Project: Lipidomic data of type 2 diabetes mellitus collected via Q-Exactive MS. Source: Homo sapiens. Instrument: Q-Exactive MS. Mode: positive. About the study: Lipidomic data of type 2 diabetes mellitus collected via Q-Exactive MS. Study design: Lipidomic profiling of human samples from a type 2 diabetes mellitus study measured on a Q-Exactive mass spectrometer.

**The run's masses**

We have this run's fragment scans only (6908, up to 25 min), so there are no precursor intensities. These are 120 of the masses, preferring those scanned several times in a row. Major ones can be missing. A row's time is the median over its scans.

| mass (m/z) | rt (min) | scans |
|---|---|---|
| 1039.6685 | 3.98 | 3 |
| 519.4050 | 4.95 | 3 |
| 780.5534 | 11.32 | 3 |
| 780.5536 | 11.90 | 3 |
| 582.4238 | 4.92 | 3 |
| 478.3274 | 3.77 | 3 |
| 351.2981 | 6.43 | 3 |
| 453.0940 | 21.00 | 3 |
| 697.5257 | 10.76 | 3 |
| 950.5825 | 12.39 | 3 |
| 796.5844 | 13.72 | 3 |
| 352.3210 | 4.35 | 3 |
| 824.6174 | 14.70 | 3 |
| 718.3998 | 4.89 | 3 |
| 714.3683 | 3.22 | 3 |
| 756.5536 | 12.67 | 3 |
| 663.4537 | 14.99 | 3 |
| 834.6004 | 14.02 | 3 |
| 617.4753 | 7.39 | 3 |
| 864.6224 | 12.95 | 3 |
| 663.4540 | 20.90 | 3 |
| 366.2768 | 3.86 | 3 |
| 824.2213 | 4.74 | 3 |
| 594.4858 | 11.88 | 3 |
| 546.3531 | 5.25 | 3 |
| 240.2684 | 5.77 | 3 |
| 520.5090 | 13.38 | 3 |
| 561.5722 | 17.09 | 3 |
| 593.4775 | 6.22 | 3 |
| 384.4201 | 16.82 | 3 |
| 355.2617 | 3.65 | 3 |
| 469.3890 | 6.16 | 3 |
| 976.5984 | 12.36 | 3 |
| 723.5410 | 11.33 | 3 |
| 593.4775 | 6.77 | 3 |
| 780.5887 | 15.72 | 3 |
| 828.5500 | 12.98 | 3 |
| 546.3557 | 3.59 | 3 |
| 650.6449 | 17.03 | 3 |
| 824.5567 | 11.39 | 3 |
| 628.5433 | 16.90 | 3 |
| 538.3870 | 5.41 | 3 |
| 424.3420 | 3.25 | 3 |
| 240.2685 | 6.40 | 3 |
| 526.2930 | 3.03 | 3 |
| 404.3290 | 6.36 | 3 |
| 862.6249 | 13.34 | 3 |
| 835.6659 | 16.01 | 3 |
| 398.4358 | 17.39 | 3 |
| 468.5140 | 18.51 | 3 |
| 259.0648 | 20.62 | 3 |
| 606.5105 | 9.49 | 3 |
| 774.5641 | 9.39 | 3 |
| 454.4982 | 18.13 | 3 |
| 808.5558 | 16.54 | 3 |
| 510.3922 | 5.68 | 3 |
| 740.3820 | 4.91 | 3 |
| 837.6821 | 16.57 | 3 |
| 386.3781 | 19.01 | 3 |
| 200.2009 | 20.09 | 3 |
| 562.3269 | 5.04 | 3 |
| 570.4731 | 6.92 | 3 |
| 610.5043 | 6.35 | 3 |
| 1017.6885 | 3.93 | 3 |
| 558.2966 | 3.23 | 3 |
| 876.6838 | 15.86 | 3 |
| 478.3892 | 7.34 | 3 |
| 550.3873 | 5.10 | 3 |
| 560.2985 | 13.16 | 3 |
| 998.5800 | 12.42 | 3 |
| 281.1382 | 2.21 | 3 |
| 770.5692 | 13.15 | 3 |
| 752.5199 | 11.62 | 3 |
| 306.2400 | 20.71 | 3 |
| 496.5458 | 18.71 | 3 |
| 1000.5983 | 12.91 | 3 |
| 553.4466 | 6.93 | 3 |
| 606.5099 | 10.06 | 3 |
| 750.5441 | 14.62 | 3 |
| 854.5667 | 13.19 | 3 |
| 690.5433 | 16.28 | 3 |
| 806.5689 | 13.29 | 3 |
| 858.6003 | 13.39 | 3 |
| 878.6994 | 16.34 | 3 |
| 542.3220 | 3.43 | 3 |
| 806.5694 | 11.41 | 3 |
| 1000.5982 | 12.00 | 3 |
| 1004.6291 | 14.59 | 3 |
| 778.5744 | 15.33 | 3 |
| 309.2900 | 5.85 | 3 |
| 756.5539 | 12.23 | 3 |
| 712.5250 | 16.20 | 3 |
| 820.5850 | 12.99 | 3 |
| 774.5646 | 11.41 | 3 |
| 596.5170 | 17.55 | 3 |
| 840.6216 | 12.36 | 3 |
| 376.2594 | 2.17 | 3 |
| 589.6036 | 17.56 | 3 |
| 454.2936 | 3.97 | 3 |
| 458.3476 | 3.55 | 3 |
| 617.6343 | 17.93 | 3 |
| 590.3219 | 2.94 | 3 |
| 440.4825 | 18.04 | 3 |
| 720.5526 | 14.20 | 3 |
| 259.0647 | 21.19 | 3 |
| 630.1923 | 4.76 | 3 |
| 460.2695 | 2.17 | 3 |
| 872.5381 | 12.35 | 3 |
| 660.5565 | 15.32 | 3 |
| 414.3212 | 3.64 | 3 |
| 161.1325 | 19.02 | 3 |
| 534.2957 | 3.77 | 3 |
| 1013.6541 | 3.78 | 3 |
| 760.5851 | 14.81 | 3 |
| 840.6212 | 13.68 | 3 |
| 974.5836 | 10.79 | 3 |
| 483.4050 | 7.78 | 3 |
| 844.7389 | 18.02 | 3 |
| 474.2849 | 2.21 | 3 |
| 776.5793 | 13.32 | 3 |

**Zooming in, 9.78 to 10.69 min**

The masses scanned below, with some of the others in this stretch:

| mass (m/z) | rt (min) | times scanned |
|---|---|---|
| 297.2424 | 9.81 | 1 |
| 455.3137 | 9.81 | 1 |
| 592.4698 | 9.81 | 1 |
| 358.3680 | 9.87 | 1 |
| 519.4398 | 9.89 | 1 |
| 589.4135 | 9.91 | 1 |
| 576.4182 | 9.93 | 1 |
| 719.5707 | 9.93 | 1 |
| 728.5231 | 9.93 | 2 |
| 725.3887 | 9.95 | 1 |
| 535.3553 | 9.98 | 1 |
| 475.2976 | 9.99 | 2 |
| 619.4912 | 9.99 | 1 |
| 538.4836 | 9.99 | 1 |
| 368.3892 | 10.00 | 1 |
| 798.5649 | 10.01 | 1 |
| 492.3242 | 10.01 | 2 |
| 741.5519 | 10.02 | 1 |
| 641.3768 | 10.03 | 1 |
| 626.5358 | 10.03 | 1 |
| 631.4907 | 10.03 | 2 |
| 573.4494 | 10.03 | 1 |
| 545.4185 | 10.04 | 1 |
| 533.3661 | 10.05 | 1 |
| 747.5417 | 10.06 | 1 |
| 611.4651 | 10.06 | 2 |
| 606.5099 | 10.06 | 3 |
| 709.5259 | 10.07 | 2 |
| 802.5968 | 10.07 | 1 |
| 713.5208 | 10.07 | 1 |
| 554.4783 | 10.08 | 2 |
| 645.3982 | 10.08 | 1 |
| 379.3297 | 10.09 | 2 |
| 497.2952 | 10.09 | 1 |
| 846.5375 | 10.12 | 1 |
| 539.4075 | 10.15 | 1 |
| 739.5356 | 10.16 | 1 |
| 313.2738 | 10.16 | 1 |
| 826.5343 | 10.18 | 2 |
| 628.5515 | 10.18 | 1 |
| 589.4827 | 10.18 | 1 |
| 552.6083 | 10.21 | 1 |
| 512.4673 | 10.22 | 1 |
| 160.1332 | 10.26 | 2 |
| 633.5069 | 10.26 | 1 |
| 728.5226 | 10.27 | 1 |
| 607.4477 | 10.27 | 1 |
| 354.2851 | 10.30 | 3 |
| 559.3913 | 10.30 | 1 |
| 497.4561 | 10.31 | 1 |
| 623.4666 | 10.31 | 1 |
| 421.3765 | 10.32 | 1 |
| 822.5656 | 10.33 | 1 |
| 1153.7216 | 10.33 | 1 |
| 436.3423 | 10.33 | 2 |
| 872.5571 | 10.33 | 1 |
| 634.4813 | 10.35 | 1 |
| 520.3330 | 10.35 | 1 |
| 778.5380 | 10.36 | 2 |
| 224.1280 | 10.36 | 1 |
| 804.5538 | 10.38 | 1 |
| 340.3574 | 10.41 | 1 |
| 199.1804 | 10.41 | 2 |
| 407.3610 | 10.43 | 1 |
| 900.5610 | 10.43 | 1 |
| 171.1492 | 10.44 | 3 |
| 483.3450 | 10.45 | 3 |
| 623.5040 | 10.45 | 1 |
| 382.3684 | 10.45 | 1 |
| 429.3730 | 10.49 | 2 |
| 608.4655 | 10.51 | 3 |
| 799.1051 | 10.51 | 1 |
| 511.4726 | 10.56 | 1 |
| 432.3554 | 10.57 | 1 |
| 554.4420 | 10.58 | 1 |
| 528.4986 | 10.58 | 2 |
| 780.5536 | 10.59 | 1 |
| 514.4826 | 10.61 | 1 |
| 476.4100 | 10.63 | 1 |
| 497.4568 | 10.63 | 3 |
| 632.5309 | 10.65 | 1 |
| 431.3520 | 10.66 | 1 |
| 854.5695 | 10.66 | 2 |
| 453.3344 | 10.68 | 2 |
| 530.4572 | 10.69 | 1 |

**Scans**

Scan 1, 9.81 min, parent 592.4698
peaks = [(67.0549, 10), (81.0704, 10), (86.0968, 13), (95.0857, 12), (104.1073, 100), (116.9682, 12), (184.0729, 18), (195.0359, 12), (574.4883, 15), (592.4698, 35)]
Lipid LPC O-24:1 (C32H66NO6P, [M+H]+); chains and positions are not fixed. Confidence 0.91.
Assigned peaks:
  67.0549 C5H7+
  81.0704 C6H9+
  86.0968 C5H12N+
  95.0857 C7H11+
  104.1073 C5H14NO+
  592.4698 precursor

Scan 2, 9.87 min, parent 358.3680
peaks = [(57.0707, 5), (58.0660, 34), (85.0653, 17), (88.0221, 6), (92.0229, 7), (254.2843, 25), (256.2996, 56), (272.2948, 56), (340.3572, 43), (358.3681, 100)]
Ion formula C22H48NO2+; adduct and structure open. Confidence 0.99.
Assigned peaks:
  57.0707 C4H9+
  58.0660 C3H8N+
  85.0653 C5H9O+
  254.2843 C17H36N+
  272.2948 C17H38NO+ (C5H10O lost)
  358.3681 precursor

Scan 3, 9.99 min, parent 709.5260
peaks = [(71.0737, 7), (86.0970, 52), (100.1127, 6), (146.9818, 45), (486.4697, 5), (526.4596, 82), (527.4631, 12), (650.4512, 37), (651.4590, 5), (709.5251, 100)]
Likely formula C38H75N2O6P ([M+Na]+, ion C38H75N2NaO6P+). Confidence 0.99. Class: Sphingolipids.
Assigned peaks:
  86.0970 C5H12N+
  100.1127 C6H14N+
  146.9818 C2H5NaO4P+
  486.4697 C33H60NO+
  526.4596 C33H61NNaO2+
  709.5251 precursor

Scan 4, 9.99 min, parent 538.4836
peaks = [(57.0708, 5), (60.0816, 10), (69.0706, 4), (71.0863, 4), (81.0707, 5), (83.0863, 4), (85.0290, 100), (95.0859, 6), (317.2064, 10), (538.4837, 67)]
Ion formula C33H64NO4+; adduct and structure open. Confidence 0.98.
Assigned peaks:
  57.0708 C4H9+
  60.0816 C3H10N+
  69.0706 C5H9+
  81.0707 C6H9+
  85.0290 C4H5O2+
  95.0859 C7H11+
  538.4837 precursor

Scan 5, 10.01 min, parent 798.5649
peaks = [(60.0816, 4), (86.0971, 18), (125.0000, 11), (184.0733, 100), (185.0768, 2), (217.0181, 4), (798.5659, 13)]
Lipid PC 36:4;O (C44H80NO9P, [M+H]+); chains and positions are not fixed. Confidence 0.97.
Assigned peaks:
  60.0816 C3H10N+
  86.0971 C5H12N+
  125.0000 C2H6O4P+
  184.0733 C5H15NO4P+
  798.5659 precursor

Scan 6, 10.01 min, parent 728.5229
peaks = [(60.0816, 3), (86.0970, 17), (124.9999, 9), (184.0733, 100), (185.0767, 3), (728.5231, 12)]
Level 3: PC 32:3 | C40H74NO8P | [M+H]+.
Assigned peaks:
  86.0970 C5H12N+
  124.9999 C2H6O4P+
  184.0733 C5H15NO4P+
  728.5231 precursor

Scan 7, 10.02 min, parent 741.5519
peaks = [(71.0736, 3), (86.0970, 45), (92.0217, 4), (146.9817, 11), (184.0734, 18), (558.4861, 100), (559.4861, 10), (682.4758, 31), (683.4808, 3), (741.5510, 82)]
Likely formula C39H79N2O7P ([M+Na]+, ion C39H79N2NaO7P+). Confidence 0.97. Class: Sphingolipids.
Assigned peaks:
  86.0970 C5H12N+
  146.9817 C2H5NaO4P+
  558.4861 C34H65NNaO3+
  741.5510 precursor

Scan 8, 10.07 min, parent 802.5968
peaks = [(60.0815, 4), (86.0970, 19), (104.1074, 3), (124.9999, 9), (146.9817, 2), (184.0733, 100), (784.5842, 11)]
Lipid PC 36:2;O (C44H84NO9P, [M+H]+); chains and positions are not fixed. Confidence 0.93.
Assigned peaks:
  86.0970 C5H12N+
  124.9999 C2H6O4P+
  184.0733 C5H15NO4P+

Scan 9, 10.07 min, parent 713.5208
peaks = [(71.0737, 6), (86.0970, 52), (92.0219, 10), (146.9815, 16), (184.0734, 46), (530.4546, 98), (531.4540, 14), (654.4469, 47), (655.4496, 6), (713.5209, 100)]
Likely formula C37H75N2O7P ([M+Na]+, ion C37H75N2NaO7P+). Confidence 0.95. Class: Sphingolipids.
Assigned peaks:
  86.0970 C5H12N+
  530.4546 C32H61NNaO3+
  713.5209 precursor

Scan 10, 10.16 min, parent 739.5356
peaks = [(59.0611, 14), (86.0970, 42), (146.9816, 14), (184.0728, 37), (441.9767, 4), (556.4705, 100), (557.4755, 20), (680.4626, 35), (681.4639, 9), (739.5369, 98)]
Likely formula C39H77N2O7P ([M+Na]+, ion C39H77N2NaO7P+). Confidence 0.96.
Assigned peaks:
  59.0611 C2H7N2+
  86.0970 C5H12N+
  556.4705 C34H63NNaO3+
  680.4626 C36H68NNaO7P+ (C3H9N lost)
  739.5369 precursor

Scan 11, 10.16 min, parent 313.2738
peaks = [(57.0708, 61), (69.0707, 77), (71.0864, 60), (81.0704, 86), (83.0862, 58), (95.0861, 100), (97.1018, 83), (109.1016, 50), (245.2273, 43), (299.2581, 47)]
Ion formula C19H37O3+; adduct and structure open. Confidence 1.00.
Assigned peaks:
  57.0708 C4H9+
  69.0707 C5H9+
  71.0864 C5H11+
  81.0704 C6H9+
  83.0862 C6H11+
  95.0861 C7H11+
  97.1018 C7H13+
  109.1016 C8H13+
  245.2273 C18H29+
  299.2581 C18H35O3+ (CH2 lost)

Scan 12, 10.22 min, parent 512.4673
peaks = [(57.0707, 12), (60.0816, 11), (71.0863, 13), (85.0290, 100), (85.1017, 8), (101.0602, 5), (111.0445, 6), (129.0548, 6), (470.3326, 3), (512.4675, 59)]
Level 3: CAR 24:0 | C31H61NO4 | [M+H]+. The spectrum gives chain length, not branching or attachment site.
Assigned peaks:
  57.0707 C4H9+
  60.0816 C3H10N+
  71.0863 C5H11+
  85.0290 C4H5O2+
  85.1017 C6H13+
  101.0602 C5H9O2+
  111.0445 C6H7O2+
  129.0548 C6H9O3+
  512.4675 precursor

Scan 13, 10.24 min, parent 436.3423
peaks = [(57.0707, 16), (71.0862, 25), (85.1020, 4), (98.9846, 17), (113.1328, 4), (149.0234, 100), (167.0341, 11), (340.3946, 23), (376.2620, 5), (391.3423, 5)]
Likely formula C26H42O4 ([M+NH4]+, ion C26H46NO4+). Confidence 0.93.
Assigned peaks:
  57.0707 C4H9+
  71.0862 C5H11+
  85.1020 C6H13+
  113.1328 C8H17+
  149.0234 C8H5O3+
  167.0341 C8H7O4+
Structure candidates for C26H42O4 [M+NH4]+, most likely first:
  0.06 Diisononyl phthalate, CC(C)CCCCCCOC(=O)c1ccccc1C(=O)OCCCCCCC(C)C
  0.04 Octyl decyl phthalate, CCCCCCCCCCOC(=O)c1ccccc1C(=O)OCCCCCCCC
  0.03 bis(3,5,5-trimethylhexyl) benzene-1,4-dicarboxylate, CC(CCOC(=O)c1ccc(C(=O)OCCC(C)CC(C)(C)C)cc1)CC(C)(C)C
  0.03 bis(3,5,5-trimethylhexyl) benzene-1,3-dicarboxylate, CC(CCOC(=O)c1cccc(C(=O)OCCC(C)CC(C)(C)C)c1)CC(C)(C)C
  0.84 none of these

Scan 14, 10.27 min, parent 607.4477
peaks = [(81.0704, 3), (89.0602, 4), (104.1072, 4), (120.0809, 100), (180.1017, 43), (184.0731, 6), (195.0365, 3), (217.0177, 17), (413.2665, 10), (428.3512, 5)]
Likely formula C38H58N2O4 ([M+H]+, ion C38H59N2O4+). Confidence 0.97. Class: Carboxylic acids and derivatives.
Assigned peaks:
  104.1072 C5H14NO+
  120.0809 C8H10N+
  180.1017 C10H14NO2+
Structure candidates for C38H58N2O4 [M+H]+, most likely first:
  0.08 CCCCCCCCCCCCCCCCCCC(=O)NC(Cc1ccccc1)C(=O)NC(Cc1ccccc1)C(=O)OC (in silico)
  0.04 CCCCCCCCCCCCCCCCCCCC(=O)NC(Cc1ccccc1)C(=O)NC(Cc1ccccc1)C(=O)O (in silico)
  0.03 CCCCCC=CCC=CCC=CCC=CCCCCCC(=O)NC(CC(C)C)C(=O)NC(Cc1ccccc1)C(=O)OC (in silico)
  0.85 none of these

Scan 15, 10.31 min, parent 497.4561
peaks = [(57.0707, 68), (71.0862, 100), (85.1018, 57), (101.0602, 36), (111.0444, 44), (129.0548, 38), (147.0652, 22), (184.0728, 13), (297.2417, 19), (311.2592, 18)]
Ion formula C31H61O4+; adduct and structure open. Confidence 0.99. Class: Fatty Acyls.
Assigned peaks:
  57.0707 C4H9+
  71.0862 C5H11+
  85.1018 C6H13+
  101.0602 C5H9O2+
  111.0444 C6H7O2+
  129.0548 C6H9O3+
  147.0652 C6H11O4+
  311.2592 C19H35O3+

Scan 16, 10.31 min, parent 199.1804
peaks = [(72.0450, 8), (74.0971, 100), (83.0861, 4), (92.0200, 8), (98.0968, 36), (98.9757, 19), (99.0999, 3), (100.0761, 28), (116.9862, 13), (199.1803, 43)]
Likely formula C11H22N2O ([M+H]+, ion C11H23N2O+). Confidence 0.97.
Assigned peaks:
  72.0450 C3H6NO+
  74.0971 C4H12N+
  98.0968 C6H12N+
  100.0761 C5H10NO+ (C6H13N lost)
  199.1803 precursor
Structure candidates for C11H22N2O [M+H]+, most likely first:
  0.14 3-cyclohexyl-1,1-diethylurea, CCN(CC)C(=O)NC1CCCCC1
  0.86 none of these

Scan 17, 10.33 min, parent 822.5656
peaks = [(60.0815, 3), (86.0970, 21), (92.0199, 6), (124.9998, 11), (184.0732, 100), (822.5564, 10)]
Likely formula C46H80NO9P ([M+H]+, ion C46H81NO9P+). Confidence 0.91. Class: Glycerophospholipids.
Assigned peaks:
  86.0970 C5H12N+
  124.9998 C2H6O4P+
  184.0732 C5H15NO4P+

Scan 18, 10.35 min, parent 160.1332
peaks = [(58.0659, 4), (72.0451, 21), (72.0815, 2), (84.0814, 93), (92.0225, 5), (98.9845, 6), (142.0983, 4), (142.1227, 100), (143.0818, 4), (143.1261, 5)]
Ion formula C8H18NO2+; adduct and structure open. Confidence 1.00.
Assigned peaks:
  58.0659 C3H8N+
  72.0451 C3H6NO+ (C5H12O lost)
  84.0814 C5H10N+ (C3H8O2 lost)
  142.1227 C8H16NO+ (H2O lost)

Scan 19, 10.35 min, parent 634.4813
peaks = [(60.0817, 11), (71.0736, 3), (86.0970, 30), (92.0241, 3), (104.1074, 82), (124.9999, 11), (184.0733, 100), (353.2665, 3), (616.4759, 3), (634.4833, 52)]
Likely formula C34H68NO7P ([M+H]+, ion C34H69NO7P+). Confidence 0.98. Class: Glycerophospholipids.
Assigned peaks:
  60.0817 C3H10N+
  86.0970 C5H12N+
  104.1074 C5H14NO+
  124.9999 C2H6O4P+
  184.0733 C5H15NO4P+
  634.4833 precursor

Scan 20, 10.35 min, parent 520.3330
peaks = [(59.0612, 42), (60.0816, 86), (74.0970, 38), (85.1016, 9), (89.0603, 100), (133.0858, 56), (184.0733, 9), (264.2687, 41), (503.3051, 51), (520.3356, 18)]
Ion formula C22H50NO12+; adduct and structure open. Confidence 0.95. Class: Organooxygen compounds.
Assigned peaks:
  85.1016 C6H13+
  89.0603 C4H9O2+
  133.0858 C6H13O3+
  264.2687 C18H34N+
  520.3356 precursor

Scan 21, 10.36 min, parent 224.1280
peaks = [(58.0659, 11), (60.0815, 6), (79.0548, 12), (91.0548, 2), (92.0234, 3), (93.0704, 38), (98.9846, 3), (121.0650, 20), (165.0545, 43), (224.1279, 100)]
Ion formula C12H18NO3+; adduct and structure open. Confidence 1.00.
Assigned peaks:
  58.0659 C3H8N+
  60.0815 C3H10N+
  79.0548 C6H7+
  91.0548 C7H7+
  93.0704 C7H9+
  121.0650 C8H9O+
  165.0545 C9H9O3+ (C3H9N lost)
  224.1279 precursor
Structure candidates for C12H18NO3 [M]+, most likely first:
  0.10 tyrosine betaine, C[N+](C)(C)C(Cc1ccc(O)cc1)C(=O)O
  0.05 C[N+](C)(C)CC(OC(=O)O)c1ccccc1 (in silico)
  0.85 none of these

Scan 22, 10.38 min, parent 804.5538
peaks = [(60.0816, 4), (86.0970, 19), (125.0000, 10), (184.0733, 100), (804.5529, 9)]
phosphatidylcholine; PC 38:7; C46H78NO8P; [M+H]+. Only the total of carbons and double bonds is known.
Assigned peaks:
  60.0816 C3H10N+
  86.0970 C5H12N+
  125.0000 C2H6O4P+
  184.0733 C5H15NO4P+
  804.5529 precursor

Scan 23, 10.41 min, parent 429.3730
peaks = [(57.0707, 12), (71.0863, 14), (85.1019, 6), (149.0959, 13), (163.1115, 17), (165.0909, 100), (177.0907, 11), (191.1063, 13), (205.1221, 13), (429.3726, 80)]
Ion formula C29H49O2+; adduct and structure open. Confidence 0.99. Class: Prenol lipids.
Assigned peaks:
  57.0707 C4H9+
  71.0863 C5H11+
  85.1019 C6H13+
  149.0959 C10H13O+
  163.1115 C11H15O+
  165.0909 C10H13O2+
  177.0907 C11H13O2+
  205.1221 C13H17O2+
  429.3726 precursor
Structure candidates, most likely first:
  0.12 Cc1c(C)c2c(c(C)c1O)C=CC(C)(CCCC(C)CCCC(C)CCCC(C)C)O2 as [M+H]+
  0.09 Tocopherylquinone, CC1=C(C)C(=O)C(CCC(C)(O)CCCC(C)CCCC(C)CCCC(C)C)=C(C)C1=O as [M+H-H2O]+
  0.04 Cc1c(C)c2c(c(C)c1O)CCC(C)(CCCC(C)CCCC(C)CCCC(C)(C)O)O2 as [M+H-H2O]+
  0.03 13-hydroxy-alpha-tocopherol, Cc1c(C)c2c(c(C)c1O)CCC(C)(CCCC(C)CCCC(C)CCCC(C)CO)O2 as [M+H-H2O]+
  0.72 none of these

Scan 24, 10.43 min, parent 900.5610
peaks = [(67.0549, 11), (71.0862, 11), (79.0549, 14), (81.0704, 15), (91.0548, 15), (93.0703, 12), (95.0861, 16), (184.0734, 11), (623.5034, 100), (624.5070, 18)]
phosphatidylinositol; PI 38:6; C47H79O13P; [M+NH4]+. Only the total of carbons and double bonds is known.
Assigned peaks:
  67.0549 C5H7+
  71.0862 C5H11+
  79.0549 C6H7+
  81.0704 C6H9+
  91.0548 C7H7+
  93.0703 C7H9+
  95.0861 C7H11+
  623.5034 C34H72O7P+

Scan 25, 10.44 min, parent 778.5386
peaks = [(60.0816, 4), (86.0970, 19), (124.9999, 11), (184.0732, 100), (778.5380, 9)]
Lipid: PC 36:6 (C44H76NO8P, [M+H]+). Sum composition; the individual chains are not resolved.
Assigned peaks:
  86.0970 C5H12N+
  124.9999 C2H6O4P+
  184.0732 C5H15NO4P+
  778.5380 precursor

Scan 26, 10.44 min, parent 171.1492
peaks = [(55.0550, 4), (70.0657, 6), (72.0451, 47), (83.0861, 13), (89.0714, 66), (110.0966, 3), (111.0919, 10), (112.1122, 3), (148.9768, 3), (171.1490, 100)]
Likely formula C9H18N2O ([M+H]+, ion C9H19N2O+). Confidence 0.92.
Assigned peaks:
  55.0550 C4H7+
  70.0657 C4H8N+
  72.0451 C3H6NO+ (C6H13N lost)
  83.0861 C6H11+ (C3H8N2O lost)
  89.0714 C3H9N2O+ (C6H10 lost)
  110.0966 C7H12N+ (C2H7NO lost)
  111.0919 C6H11N2+ (C3H8O lost)
  112.1122 C7H14N+ (C2H5NO lost)
  171.1490 precursor
Structure candidates for C9H18N2O [M+H]+, most likely first:
  0.28 3-Cyclohexyl-1,1-dimethylurea, CN(C)C(=O)NC1CCCCC1
  0.72 none of these

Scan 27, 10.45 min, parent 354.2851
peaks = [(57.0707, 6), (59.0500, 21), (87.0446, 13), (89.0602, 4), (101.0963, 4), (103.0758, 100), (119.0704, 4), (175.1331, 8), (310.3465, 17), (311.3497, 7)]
Likely formula C17H36O6 ([M+NH4]+, ion C17H40NO6+). Confidence 0.93.
Assigned peaks:
  57.0707 C4H9+
  59.0500 C3H7O+
  87.0446 C4H7O2+
  103.0758 C5H11O2+
  175.1331 C9H19O3+
Structure candidates for C17H36O6 [M+NH4]+, most likely first:
  0.41 CCCCOCCOCCOCOCCOCCOCCCC
  0.59 none of these

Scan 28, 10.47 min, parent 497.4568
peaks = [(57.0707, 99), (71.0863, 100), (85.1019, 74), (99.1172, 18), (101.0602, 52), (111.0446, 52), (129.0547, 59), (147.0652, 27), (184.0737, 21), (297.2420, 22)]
Ion formula C31H61O4+; adduct and structure open. Confidence 0.99.
Assigned peaks:
  57.0707 C4H9+
  71.0863 C5H11+
  85.1019 C6H13+
  99.1172 C7H15+
  101.0602 C5H9O2+
  111.0446 C6H7O2+
  129.0547 C6H9O3+
  147.0652 C6H11O4+

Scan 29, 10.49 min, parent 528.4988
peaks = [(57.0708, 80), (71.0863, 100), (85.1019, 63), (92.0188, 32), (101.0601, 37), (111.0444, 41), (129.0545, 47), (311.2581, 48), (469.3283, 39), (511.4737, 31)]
Likely formula C32H62O4 ([M+NH4]+, ion C32H66NO4+). Confidence 0.97. Class: Fatty Acyls.
Assigned peaks:
  57.0708 C4H9+
  71.0863 C5H11+
  85.1019 C6H13+
  101.0601 C5H9O2+
  111.0444 C6H7O2+
  129.0545 C6H9O3+
  511.4737 C32H63O4+ (NH3 lost)
Structure candidates for C32H62O4 [M+NH4]+, most likely first:
  0.23 bis(11-methyldodecyl) hexanedioate, CC(C)CCCCCCCCCCOC(=O)CCCCC(=O)OCCCCCCCCCCC(C)C
  0.06 ditridecyl hexanedioate, CCCCCCCCCCCCCOC(=O)CCCCC(=O)OCCCCCCCCCCCCC
  0.05 bis(3-butylnonyl) hexanedioate, CCCCCCC(CCCC)CCOC(=O)CCCCC(=O)OCCC(CCCC)CCCCCC
  0.66 none of these

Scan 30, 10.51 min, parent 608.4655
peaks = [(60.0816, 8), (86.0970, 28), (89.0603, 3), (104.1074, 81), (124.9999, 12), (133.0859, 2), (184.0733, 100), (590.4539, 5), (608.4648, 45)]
lysophosphatidylcholine; LPC 24:0; C32H66NO7P; [M+H]+. Branching and the place of the chain on the backbone are not determined.
Assigned peaks:
  60.0816 C3H10N+
  86.0970 C5H12N+
  104.1074 C5H14NO+
  124.9999 C2H6O4P+
  184.0733 C5H15NO4P+
  608.4648 precursor

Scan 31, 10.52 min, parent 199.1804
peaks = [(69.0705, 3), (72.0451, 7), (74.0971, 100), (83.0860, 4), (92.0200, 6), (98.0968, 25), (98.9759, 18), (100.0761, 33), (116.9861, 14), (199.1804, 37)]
Likely formula C11H22N2O ([M+H]+, ion C11H23N2O+). Confidence 0.97.
Assigned peaks:
  72.0451 C3H6NO+
  74.0971 C4H12N+
  98.0968 C6H12N+
  100.0761 C5H10NO+ (C6H13N lost)
  199.1804 precursor
Structure candidates for C11H22N2O [M+H]+, most likely first:
  0.14 3-cyclohexyl-1,1-diethylurea, CCN(CC)C(=O)NC1CCCCC1
  0.86 none of these

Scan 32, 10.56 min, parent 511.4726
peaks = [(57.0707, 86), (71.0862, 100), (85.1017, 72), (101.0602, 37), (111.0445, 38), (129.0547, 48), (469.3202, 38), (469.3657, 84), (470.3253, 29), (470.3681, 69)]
Ion formula C32H63O4+; adduct and structure open. Confidence 0.92. Class: Fatty Acyls.
Assigned peaks:
  57.0707 C4H9+
  71.0862 C5H11+
  85.1017 C6H13+
  101.0602 C5H9O2+
  111.0445 C6H7O2+
  129.0547 C6H9O3+

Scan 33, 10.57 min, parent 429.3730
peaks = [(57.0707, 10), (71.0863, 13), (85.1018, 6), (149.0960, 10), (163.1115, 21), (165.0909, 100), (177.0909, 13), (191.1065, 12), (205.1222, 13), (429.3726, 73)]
Ion formula C29H49O2+; adduct and structure open. Confidence 0.99. Class: Prenol lipids.
Assigned peaks:
  57.0707 C4H9+
  71.0863 C5H11+
  85.1018 C6H13+
  149.0960 C10H13O+
  163.1115 C11H15O+
  165.0909 C10H13O2+
  177.0909 C11H13O2+
  191.1065 C12H15O2+
  205.1222 C13H17O2+
  429.3726 precursor
Structure candidates, most likely first:
  0.12 Cc1c(C)c2c(c(C)c1O)C=CC(C)(CCCC(C)CCCC(C)CCCC(C)C)O2 as [M+H]+
  0.09 Tocopherylquinone, CC1=C(C)C(=O)C(CCC(C)(O)CCCC(C)CCCC(C)CCCC(C)C)=C(C)C1=O as [M+H-H2O]+
  0.04 Cc1c(C)c2c(c(C)c1O)CCC(C)(CCCC(C)CCCC(C)CCCC(C)(C)O)O2 as [M+H-H2O]+
  0.03 13-hydroxy-alpha-tocopherol, Cc1c(C)c2c(c(C)c1O)CCC(C)(CCCC(C)CCCC(C)CCCC(C)CO)O2 as [M+H-H2O]+
  0.72 none of these

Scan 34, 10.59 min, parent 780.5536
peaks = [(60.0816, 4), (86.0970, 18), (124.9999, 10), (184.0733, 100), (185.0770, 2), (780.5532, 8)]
Level 3: PC 36:5 | C44H78NO8P | [M+H]+. Sum composition; the individual chains are not resolved.
Assigned peaks:
  86.0970 C5H12N+
  124.9999 C2H6O4P+
  184.0733 C5H15NO4P+
  780.5532 precursor

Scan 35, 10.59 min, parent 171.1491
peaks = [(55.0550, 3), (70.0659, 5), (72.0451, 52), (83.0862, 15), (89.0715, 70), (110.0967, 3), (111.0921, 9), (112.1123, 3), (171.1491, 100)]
Likely formula C9H18N2O ([M+H]+, ion C9H19N2O+). Confidence 0.92.
Assigned peaks:
  70.0659 C4H8N+
  72.0451 C3H6NO+ (C6H13N lost)
  83.0862 C6H11+ (C3H8N2O lost)
  89.0715 C3H9N2O+ (C6H10 lost)
  110.0967 C7H12N+ (C2H7NO lost)
  111.0921 C6H11N2+ (C3H8O lost)
  112.1123 C7H14N+ (C2H5NO lost)
  171.1491 precursor
Structure candidates for C9H18N2O [M+H]+, most likely first:
  0.28 3-Cyclohexyl-1,1-dimethylurea, CN(C)C(=O)NC1CCCCC1
  0.72 none of these

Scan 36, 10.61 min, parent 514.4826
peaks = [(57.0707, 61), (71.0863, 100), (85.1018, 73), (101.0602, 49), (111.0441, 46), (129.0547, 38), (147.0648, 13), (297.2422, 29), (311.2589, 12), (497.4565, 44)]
Likely formula C31H60O4 ([M+NH4]+, ion C31H64NO4+). Confidence 0.99.
Assigned peaks:
  57.0707 C4H9+
  71.0863 C5H11+
  85.1018 C6H13+
  101.0602 C5H9O2+
  111.0441 C6H7O2+
  129.0547 C6H9O3+
  147.0648 C6H11O4+
  497.4565 C31H61O4+ (NH3 lost)
Structure candidates for C31H60O4 [M+NH4]+, most likely first:
  0.11 1-O-dodecyl 6-O-tridecyl hexanedioate, CCCCCCCCCCCCCOC(=O)CCCCC(=O)OCCCCCCCCCCCC
  0.04 CC(C)CCCCCCCCCCOC(=O)CCCCC(=O)OCCCCCCCCCC(C)C (in silico)
  0.85 none of these

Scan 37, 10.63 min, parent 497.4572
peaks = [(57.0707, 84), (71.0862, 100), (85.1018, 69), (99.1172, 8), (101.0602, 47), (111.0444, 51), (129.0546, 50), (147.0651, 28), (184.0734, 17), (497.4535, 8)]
Ion formula C31H61O4+; adduct and structure open. Confidence 0.99. Class: Fatty Acyls.
Assigned peaks:
  57.0707 C4H9+
  71.0862 C5H11+
  85.1018 C6H13+
  99.1172 C7H15+
  101.0602 C5H9O2+
  111.0444 C6H7O2+
  129.0546 C6H9O3+
  147.0651 C6H11O4+
  497.4535 precursor

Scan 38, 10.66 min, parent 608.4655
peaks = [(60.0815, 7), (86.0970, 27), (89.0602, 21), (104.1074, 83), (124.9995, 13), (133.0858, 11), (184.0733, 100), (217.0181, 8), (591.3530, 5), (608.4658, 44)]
[M+H]+ of LPC 24:0, C32H66NO7P (rule-based lipid annotation). Branching and the place of the chain on the backbone are not determined.
Assigned peaks:
  60.0815 C3H10N+
  86.0970 C5H12N+
  104.1074 C5H14NO+
  124.9995 C2H6O4P+
  184.0733 C5H15NO4P+
  608.4658 precursor

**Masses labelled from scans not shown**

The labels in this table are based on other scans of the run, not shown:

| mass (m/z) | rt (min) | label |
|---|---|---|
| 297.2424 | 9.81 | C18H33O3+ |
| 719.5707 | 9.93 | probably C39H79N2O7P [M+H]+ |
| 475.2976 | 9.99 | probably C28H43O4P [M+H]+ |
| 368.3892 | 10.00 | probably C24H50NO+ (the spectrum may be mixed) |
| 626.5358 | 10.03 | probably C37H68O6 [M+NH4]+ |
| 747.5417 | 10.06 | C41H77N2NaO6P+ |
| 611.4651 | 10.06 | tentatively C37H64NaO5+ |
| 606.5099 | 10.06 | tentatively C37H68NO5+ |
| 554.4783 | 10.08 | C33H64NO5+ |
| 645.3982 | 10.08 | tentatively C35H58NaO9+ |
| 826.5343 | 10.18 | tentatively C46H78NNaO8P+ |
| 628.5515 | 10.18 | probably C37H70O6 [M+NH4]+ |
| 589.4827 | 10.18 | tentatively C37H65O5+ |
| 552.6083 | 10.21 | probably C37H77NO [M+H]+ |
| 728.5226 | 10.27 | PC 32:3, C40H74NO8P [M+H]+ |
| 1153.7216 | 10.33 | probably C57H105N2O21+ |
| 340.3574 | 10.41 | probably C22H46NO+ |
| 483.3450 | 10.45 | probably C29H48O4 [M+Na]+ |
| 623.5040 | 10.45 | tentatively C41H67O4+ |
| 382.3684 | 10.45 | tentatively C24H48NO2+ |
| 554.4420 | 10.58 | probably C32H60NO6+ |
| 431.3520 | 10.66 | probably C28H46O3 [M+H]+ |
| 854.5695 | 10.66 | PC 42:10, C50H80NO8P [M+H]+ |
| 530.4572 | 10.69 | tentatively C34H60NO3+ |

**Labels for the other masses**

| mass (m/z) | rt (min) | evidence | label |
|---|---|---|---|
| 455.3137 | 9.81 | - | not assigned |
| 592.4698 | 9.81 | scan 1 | LPC O-24:1, C32H66NO6P [M+H]+ |
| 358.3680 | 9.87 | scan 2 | C22H48NO2+ |
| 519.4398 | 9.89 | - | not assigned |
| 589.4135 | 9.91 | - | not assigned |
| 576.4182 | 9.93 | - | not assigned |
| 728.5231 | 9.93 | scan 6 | PC 32:3, C40H74NO8P [M+H]+ |
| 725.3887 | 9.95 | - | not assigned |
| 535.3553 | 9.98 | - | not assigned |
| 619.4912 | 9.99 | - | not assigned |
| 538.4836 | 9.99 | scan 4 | C33H64NO4+ |
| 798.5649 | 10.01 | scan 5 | PC 36:4;O, C44H80NO9P [M+H]+ |
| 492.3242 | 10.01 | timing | probably [M+NH4]+ of the molecule that gives 475.2976 (C28H43O4P) |
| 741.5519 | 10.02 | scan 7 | probably C39H79N2O7P [M+Na]+ |
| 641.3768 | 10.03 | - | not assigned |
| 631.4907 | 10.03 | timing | probably [M+Na]+ of the molecule that gives 626.5358 (C37H68O6) |
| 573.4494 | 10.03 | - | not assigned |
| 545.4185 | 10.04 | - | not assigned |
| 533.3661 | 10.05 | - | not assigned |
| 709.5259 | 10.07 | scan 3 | probably C38H75N2O6P [M+Na]+ |
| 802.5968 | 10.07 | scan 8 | PC 36:2;O, C44H84NO9P [M+H]+ |
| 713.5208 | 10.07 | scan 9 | probably C37H75N2O7P [M+Na]+ |
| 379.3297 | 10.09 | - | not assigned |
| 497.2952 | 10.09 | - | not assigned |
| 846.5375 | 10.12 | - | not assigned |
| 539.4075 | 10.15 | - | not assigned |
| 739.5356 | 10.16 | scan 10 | probably C39H77N2O7P [M+Na]+ |
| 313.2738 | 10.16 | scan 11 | C19H37O3+ |
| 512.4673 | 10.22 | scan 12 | CAR 24:0, C31H61NO4 [M+H]+ |
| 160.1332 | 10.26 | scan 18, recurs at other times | C8H18NO2+ (perhaps background, or a peak's tail) |
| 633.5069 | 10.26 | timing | probably [M+Na]+ of the molecule that gives 628.5515 (C37H70O6) |
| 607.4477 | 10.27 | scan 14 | probably C38H58N2O4 [M+H]+ |
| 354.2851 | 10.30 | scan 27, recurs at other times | probably C17H36O6 [M+NH4]+ (perhaps background, or a peak's tail) |
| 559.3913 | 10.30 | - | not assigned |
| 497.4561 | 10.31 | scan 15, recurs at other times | C31H61O4+ (perhaps background, or a peak's tail) |
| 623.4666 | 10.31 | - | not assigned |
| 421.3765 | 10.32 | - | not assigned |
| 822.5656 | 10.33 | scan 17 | probably C46H80NO9P [M+H]+ |
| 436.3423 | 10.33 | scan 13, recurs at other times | probably C26H42O4 [M+NH4]+ (perhaps background, or a peak's tail) |
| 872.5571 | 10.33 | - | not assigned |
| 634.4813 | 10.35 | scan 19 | probably C34H68NO7P [M+H]+ |
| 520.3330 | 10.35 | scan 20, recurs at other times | C22H50NO12+ (perhaps background, or a peak's tail) |
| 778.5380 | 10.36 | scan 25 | PC 36:6, C44H76NO8P [M+H]+ |
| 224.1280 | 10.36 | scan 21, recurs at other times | C12H18NO3+ (perhaps background, or a peak's tail) |
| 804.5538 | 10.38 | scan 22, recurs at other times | PC 38:7, C46H78NO8P [M+H]+ (perhaps background, or a peak's tail) |
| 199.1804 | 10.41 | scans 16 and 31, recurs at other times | probably C11H22N2O [M+H]+ (perhaps background, or a peak's tail) |
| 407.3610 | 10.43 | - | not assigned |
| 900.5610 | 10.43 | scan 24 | PI 38:6, C47H79O13P [M+NH4]+ |
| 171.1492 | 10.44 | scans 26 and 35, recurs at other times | probably C9H18N2O [M+H]+ (perhaps background, or a peak's tail) |
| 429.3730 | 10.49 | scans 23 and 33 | C29H49O2+ |
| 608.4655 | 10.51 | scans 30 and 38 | LPC 24:0, C32H66NO7P [M+H]+ |
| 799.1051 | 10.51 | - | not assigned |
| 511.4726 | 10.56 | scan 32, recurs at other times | C32H63O4+ (perhaps background, or a peak's tail) |
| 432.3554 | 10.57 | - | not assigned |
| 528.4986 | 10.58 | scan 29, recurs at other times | probably C32H62O4 [M+NH4]+ (perhaps background, or a peak's tail) |
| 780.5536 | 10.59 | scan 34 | PC 36:5, C44H78NO8P [M+H]+ |
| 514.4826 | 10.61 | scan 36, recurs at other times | probably C31H60O4 [M+NH4]+ (perhaps background, or a peak's tail) |
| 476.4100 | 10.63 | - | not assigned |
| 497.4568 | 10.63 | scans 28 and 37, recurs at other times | C31H61O4+ (perhaps background, or a peak's tail) |
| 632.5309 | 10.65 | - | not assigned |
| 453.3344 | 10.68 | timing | probably [M+Na]+ of the molecule that gives 431.3520 (C28H46O3) |

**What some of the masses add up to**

- At 9.99 min, 2 masses probably come from one molecule, C28H43O4P: 475.2976 [M+H]+ and 492.3242 [M+NH4]+.
- At 10.03 min, 2 masses probably come from one molecule, C37H68O6: 626.5358 [M+NH4]+ and 631.4907 [M+Na]+.
- At 10.18 min, 2 masses probably come from one molecule, C37H70O6: 628.5515 [M+NH4]+ and 633.5069 [M+Na]+.
- At 10.66 min, 2 masses probably come from one molecule, C28H46O3: 431.3520 [M+H]+ and 453.3344 [M+Na]+.